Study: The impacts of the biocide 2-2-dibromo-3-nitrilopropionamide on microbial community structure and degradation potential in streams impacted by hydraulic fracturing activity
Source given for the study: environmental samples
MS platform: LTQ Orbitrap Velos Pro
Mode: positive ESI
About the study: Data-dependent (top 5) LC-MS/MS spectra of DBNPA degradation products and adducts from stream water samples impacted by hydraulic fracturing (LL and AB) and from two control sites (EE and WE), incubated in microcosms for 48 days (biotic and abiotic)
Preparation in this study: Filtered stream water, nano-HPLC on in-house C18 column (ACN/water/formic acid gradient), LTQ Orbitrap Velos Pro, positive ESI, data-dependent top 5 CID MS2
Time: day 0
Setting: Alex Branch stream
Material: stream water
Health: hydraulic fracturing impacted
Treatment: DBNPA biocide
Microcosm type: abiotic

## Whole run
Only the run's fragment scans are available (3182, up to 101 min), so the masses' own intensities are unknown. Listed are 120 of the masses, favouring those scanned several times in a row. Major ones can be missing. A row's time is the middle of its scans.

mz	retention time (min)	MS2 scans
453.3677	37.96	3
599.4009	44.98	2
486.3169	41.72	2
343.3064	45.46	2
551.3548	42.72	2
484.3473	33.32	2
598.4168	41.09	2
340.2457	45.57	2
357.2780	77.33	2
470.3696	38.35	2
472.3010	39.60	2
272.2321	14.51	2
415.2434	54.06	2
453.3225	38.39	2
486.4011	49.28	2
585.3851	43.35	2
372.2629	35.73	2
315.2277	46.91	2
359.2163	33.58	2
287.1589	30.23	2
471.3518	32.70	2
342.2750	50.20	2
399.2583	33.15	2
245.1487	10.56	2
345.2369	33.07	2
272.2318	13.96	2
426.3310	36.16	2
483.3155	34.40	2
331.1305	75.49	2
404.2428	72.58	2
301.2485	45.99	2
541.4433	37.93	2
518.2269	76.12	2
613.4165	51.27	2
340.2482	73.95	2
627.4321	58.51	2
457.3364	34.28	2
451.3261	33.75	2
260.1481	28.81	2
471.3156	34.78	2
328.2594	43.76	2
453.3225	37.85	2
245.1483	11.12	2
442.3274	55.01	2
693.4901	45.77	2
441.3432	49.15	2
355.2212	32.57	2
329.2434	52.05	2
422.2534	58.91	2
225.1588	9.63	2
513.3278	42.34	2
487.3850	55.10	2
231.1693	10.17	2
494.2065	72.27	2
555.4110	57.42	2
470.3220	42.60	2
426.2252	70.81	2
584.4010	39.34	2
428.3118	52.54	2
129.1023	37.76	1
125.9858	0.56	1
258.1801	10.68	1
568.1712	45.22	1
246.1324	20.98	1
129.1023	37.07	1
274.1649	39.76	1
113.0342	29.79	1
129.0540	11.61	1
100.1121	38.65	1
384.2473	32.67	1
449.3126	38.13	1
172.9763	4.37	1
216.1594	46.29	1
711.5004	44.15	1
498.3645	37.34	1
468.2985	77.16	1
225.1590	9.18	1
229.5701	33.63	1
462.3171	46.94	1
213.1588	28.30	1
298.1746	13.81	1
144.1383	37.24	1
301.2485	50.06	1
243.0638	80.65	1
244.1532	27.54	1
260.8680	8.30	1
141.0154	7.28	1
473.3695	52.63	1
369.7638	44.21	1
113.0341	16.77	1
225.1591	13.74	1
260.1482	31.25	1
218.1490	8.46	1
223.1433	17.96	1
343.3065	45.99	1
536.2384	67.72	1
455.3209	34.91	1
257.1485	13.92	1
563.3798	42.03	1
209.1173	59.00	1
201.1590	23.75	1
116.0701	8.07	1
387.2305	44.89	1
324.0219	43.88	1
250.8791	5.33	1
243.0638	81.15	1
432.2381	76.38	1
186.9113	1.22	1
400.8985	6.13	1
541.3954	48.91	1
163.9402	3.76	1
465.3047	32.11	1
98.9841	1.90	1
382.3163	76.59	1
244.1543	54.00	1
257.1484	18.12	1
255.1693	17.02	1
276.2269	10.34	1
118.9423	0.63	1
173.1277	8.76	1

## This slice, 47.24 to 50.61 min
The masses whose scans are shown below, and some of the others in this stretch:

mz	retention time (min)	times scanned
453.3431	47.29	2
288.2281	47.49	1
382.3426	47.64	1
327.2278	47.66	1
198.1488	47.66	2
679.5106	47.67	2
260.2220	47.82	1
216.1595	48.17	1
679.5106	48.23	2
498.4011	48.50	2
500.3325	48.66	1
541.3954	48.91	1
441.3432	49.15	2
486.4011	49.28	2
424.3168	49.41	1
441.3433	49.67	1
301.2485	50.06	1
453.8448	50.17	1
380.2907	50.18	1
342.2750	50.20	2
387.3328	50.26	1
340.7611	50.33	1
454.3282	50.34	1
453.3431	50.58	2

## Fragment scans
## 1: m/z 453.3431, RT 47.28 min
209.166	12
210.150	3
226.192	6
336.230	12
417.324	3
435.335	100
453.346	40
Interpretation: Tentatively O=C1CCCCC(=O)NCCCCCCNC(=O)CCCCC(=O)NCCCCCCN1 (C24H44N4O4, [M+H]+). (p = 0.64).
Chance of each structure for C24H44N4O4 [M+H]+:
0.64 O=C1CCCCC(=O)NCCCCCCNC(=O)CCCCC(=O)NCCCCCCN1
0.08 O=C1CCCCCNC(=O)CCCCCNC(=O)CCCCCNC(=O)CCCCCN1
0.28 other
Annotated peaks:
m/z 209.166 C12H21N2O+
m/z 226.192 C12H24N3O+
m/z 435.335 C24H43N4O3+ (loss of H2O)
m/z 453.346 precursor

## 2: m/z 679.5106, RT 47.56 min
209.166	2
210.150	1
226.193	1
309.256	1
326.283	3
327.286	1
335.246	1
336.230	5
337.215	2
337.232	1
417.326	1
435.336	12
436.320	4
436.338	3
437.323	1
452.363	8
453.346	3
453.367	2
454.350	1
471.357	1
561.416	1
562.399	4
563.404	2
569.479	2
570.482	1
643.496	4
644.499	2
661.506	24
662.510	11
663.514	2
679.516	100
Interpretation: Ion C36H67N6O6+, likely [M+H]+ of C36H66N6O6; structure open. (p = 0.75).
Chance of each structure for C36H66N6O6 [M+H]+:
0.17 O=C1CCCCC(=O)NCCCCCCNC(=O)CCCCC(=O)NCCCCCCNC(=O)CCCCC(=O)NCCCCCCN1
0.83 other
Annotated peaks:
m/z 210.150 C12H20NO2+
m/z 435.336 C26H45NO4+•
m/z 436.320 C26H44O5+•
m/z 453.346 C24H45N4O4+
m/z 679.516 precursor

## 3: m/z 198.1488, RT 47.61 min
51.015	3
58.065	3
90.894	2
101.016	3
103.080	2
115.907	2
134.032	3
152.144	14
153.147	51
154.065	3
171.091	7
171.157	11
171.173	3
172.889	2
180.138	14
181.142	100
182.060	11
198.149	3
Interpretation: Ion C11H20NO2+, likely [M+H]+ of C11H19NO2; structure open. Much of the strong signal is not assigned to this ion.

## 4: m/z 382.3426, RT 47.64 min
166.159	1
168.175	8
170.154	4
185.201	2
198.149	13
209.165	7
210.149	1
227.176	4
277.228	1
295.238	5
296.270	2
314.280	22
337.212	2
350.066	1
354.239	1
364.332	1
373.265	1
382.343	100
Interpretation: Ion C22H44N3O2+, likely [M+H]+ of C22H43N3O2; structure open. (p = 0.91).
Annotated peaks:
m/z 168.175 C11H22N+
m/z 170.154 C10H20NO+
m/z 185.201 C11H25N2+
m/z 198.149 C11H20NO2+
m/z 209.165 C12H21N2O+
m/z 210.149 C12H20NO2+
m/z 227.176 C12H23N2O2+
m/z 295.238 C17H31N2O2+ (loss of C5H13N)
m/z 296.270 C17H34N3O+ (loss of C5H10O)
m/z 314.280 C17H36N3O2+ (loss of C5H8)
m/z 382.343 precursor

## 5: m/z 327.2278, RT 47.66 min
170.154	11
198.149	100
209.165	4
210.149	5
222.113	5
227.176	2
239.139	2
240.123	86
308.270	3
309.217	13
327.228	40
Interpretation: Best ion formula, uncertain: C17H31N2O4+. (p = 0.69).
Annotated peaks:
m/z 170.154 C10H20NO+
m/z 198.149 C11H20NO2+
m/z 210.149 C12H20NO2+
m/z 240.123 C12H18NO4+ (loss of C5H13N)
m/z 309.217 C17H29N2O3+ (loss of H2O)
m/z 327.228 precursor

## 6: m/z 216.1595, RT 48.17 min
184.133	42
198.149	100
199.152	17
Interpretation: Ion C11H22NO3+, likely [M+H]+ of C11H21NO3; structure open. (p = 0.82).
Annotated peaks:
m/z 184.133 C10H18NO2+ (loss of CH4O)
m/z 198.149 C11H20NO2+ (loss of H2O)

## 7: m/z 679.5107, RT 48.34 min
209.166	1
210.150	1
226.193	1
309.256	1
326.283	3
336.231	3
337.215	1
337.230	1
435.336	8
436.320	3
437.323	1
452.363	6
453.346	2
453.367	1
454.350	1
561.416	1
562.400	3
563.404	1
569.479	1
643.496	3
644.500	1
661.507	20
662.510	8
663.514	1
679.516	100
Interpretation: Ion C36H67N6O6+, likely [M+H]+ of C36H66N6O6; structure open. (p = 0.75).
Chance of each structure for C36H66N6O6 [M+H]+:
0.17 O=C1CCCCC(=O)NCCCCCCNC(=O)CCCCC(=O)NCCCCCCNC(=O)CCCCC(=O)NCCCCCCN1
0.83 other
Annotated peaks:
m/z 326.283 C23H36N+
m/z 435.336 C26H45NO4+•
m/z 436.320 C26H44O5+•
m/z 453.346 C24H45N4O4+
m/z 679.516 precursor

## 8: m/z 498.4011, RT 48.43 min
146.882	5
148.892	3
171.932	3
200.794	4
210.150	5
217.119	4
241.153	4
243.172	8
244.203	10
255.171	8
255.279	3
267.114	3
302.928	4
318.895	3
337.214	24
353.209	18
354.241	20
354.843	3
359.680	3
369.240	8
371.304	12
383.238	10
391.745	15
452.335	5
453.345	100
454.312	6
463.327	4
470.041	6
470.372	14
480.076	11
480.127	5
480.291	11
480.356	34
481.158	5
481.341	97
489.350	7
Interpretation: Losses from the precursor: C2H4 to 470.372, C2H7N to 453.345.

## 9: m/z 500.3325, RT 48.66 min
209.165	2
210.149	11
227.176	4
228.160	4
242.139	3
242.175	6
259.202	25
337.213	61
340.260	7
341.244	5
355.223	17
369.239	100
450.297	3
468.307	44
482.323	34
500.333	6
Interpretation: Ion C25H46N3O7+, likely [M+H]+ of C25H45N3O7; structure open. (p = 0.99).
Annotated peaks:
m/z 210.149 C12H20NO2+
m/z 227.176 C12H23N2O2+
m/z 228.160 C12H22NO3+
m/z 242.175 C13H24NO3+
m/z 259.202 C13H27N2O3+
m/z 337.213 C18H29N2O4+
m/z 340.260 C18H34N3O3+
m/z 341.244 C18H33N2O4+
m/z 355.223 C18H31N2O5+
m/z 369.239 C19H33N2O5+
m/z 468.307 C24H42N3O6+ (loss of CH4O)
m/z 482.323 C25H44N3O6+ (loss of H2O)
m/z 500.333 precursor

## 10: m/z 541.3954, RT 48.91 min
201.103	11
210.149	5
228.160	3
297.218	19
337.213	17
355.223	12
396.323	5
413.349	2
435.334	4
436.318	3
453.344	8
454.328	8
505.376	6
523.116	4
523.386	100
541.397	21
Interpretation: Ion C28H53N4O6+, likely [M+H]+ of C28H52N4O6; structure open. (p = 0.98).
Annotated peaks:
m/z 201.103 C12H13N2O+
m/z 210.149 C12H20NO2+
m/z 297.218 C16H29N2O3+
m/z 337.213 C18H29N2O4+
m/z 355.223 C18H31N2O5+
m/z 396.323 C22H42N3O3+
m/z 435.334 C24H43N4O3+
m/z 453.344 C24H45N4O4+ (loss of C4H8O2)
m/z 454.328 C24H44N3O5+ (loss of C4H9NO)
m/z 505.376 C28H49N4O4+ (loss of 2 H2O)
m/z 523.386 C28H51N4O5+ (loss of H2O)
m/z 541.397 precursor

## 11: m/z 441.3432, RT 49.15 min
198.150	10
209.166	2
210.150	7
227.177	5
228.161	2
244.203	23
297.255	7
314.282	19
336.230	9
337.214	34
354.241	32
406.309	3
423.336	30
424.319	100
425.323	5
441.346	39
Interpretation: Ion C23H45N4O4+, likely [M+H]+ of C23H44N4O4; structure open. (p = 0.99).
Annotated peaks:
m/z 198.150 C11H20NO2+
m/z 210.150 C12H20NO2+
m/z 227.177 C12H23N2O2+
m/z 297.255 C17H33N2O2+
m/z 354.241 C18H32N3O4+ (loss of C5H13N)
m/z 423.336 C23H43N4O3+ (loss of H2O)
m/z 424.319 C23H42N3O4+ (loss of NH3)
m/z 441.346 precursor

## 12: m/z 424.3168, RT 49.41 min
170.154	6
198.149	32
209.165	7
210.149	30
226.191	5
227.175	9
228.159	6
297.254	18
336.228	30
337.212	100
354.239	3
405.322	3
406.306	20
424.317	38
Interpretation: Ion C23H42N3O4+, likely [M+H]+ of C23H41N3O4; structure open. (p = 0.87).
Annotated peaks:
m/z 170.154 C10H20NO+
m/z 198.149 C11H20NO2+
m/z 209.165 C12H21N2O+
m/z 210.149 C12H20NO2+
m/z 226.191 C12H24N3O+
m/z 227.175 C12H23N2O2+
m/z 228.159 C12H22NO3+
m/z 297.254 C17H33N2O2+
m/z 336.228 C18H30N3O3+ (loss of C5H12O)
m/z 337.212 C18H29N2O4+ (loss of C5H13N)
m/z 406.306 C23H40N3O3+ (loss of H2O)
m/z 424.317 precursor

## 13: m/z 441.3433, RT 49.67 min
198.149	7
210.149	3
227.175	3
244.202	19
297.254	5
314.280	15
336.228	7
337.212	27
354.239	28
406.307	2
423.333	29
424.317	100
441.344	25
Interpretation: Ion C23H45N4O4+, likely [M+H]+ of C23H44N4O4; structure open. (p = 0.99).
Annotated peaks:
m/z 198.149 C11H20NO2+
m/z 244.202 C12H26N3O2+
m/z 297.254 C17H33N2O2+
m/z 314.280 C17H36N3O2+
m/z 354.239 C18H32N3O4+ (loss of C5H13N)
m/z 423.333 C23H43N4O3+ (loss of H2O)
m/z 424.317 C23H42N3O4+ (loss of NH3)
m/z 441.344 precursor

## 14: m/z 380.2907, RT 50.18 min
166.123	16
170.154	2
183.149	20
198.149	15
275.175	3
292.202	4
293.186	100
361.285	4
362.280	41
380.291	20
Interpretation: Ion C21H38N3O3+, likely [M+H]+ of C21H37N3O3; structure open. (p = 0.98).
Annotated peaks:
m/z 166.123 C10H16NO+
m/z 183.149 C10H19N2O+
m/z 198.149 C11H20NO2+
m/z 292.202 C16H26N3O2+ (loss of C5H12O)
m/z 293.186 C16H25N2O3+ (loss of C5H13N)
m/z 362.280 C21H36N3O2+ (loss of H2O)
m/z 380.291 precursor

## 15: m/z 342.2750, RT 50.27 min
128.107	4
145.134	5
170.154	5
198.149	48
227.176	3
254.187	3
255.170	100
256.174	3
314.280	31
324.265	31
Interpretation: Ion C18H36N3O3+, likely [M+H]+ of C18H35N3O3; structure open. (p = 0.99).
Annotated peaks:
m/z 145.134 C7H17N2O+
m/z 170.154 C10H20NO+
m/z 198.149 C11H20NO2+
m/z 255.170 C13H23N2O3+ (loss of C5H13N)
m/z 314.280 C17H36N3O2+ (loss of CO)
m/z 324.265 C18H34N3O2+ (loss of H2O)

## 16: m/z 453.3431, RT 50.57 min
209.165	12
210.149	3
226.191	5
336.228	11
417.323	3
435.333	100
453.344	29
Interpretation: Tentatively O=C1CCCCC(=O)NCCCCCCNC(=O)CCCCC(=O)NCCCCCCN1 (C24H44N4O4, [M+H]+). (p = 0.64). Class: Lactams.
Chance of each structure for C24H44N4O4 [M+H]+:
0.64 O=C1CCCCC(=O)NCCCCCCNC(=O)CCCCC(=O)NCCCCCCN1
0.08 O=C1CCCCCNC(=O)CCCCCNC(=O)CCCCCNC(=O)CCCCCN1
0.28 other
Annotated peaks:
m/z 209.165 C12H21N2O+
m/z 226.191 C12H24N3O+
m/z 336.228 C18H30N3O3+
m/z 435.333 C24H43N4O3+ (loss of H2O)
m/z 453.344 precursor

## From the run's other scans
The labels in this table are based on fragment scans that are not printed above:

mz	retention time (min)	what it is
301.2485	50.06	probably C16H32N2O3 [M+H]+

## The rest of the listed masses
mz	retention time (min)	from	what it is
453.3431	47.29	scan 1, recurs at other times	tentatively O=C1CCCCC(=O)NCCCCCCNC(=O)CCCCC(=O)NCCCCCCN1, C24H44N4O4 [M+H]+, usually a lab contaminant (perhaps background, or a peak's tail)
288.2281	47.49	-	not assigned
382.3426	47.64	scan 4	probably C22H43N3O2 [M+H]+
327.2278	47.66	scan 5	tentatively C17H31N2O4+
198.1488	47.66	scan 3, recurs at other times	probably C11H19NO2 [M+H]+ (the spectrum may be mixed) (perhaps background, or a peak's tail)
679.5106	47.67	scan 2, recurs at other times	probably C36H66N6O6 [M+H]+ (perhaps background, or a peak's tail)
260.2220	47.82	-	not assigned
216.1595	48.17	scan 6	probably C11H21NO3 [M+H]+
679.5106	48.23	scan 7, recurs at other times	probably C36H66N6O6 [M+H]+ (perhaps background, or a peak's tail)
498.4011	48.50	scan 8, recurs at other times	not assigned (perhaps background, or a peak's tail)
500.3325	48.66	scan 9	probably C25H45N3O7 [M+H]+
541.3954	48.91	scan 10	probably C28H52N4O6 [M+H]+
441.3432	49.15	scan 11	probably C23H44N4O4 [M+H]+
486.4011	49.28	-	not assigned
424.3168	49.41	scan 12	probably C23H41N3O4 [M+H]+
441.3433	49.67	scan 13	probably C23H44N4O4 [M+H]+
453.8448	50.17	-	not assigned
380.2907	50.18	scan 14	probably C21H37N3O3 [M+H]+
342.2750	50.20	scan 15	probably C18H35N3O3 [M+H]+
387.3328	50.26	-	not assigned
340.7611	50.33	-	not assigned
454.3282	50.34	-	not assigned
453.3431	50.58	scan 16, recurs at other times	tentatively O=C1CCCCC(=O)NCCCCCCNC(=O)CCCCC(=O)NCCCCCCN1, C24H44N4O4 [M+H]+, usually a lab contaminant (perhaps background, or a peak's tail)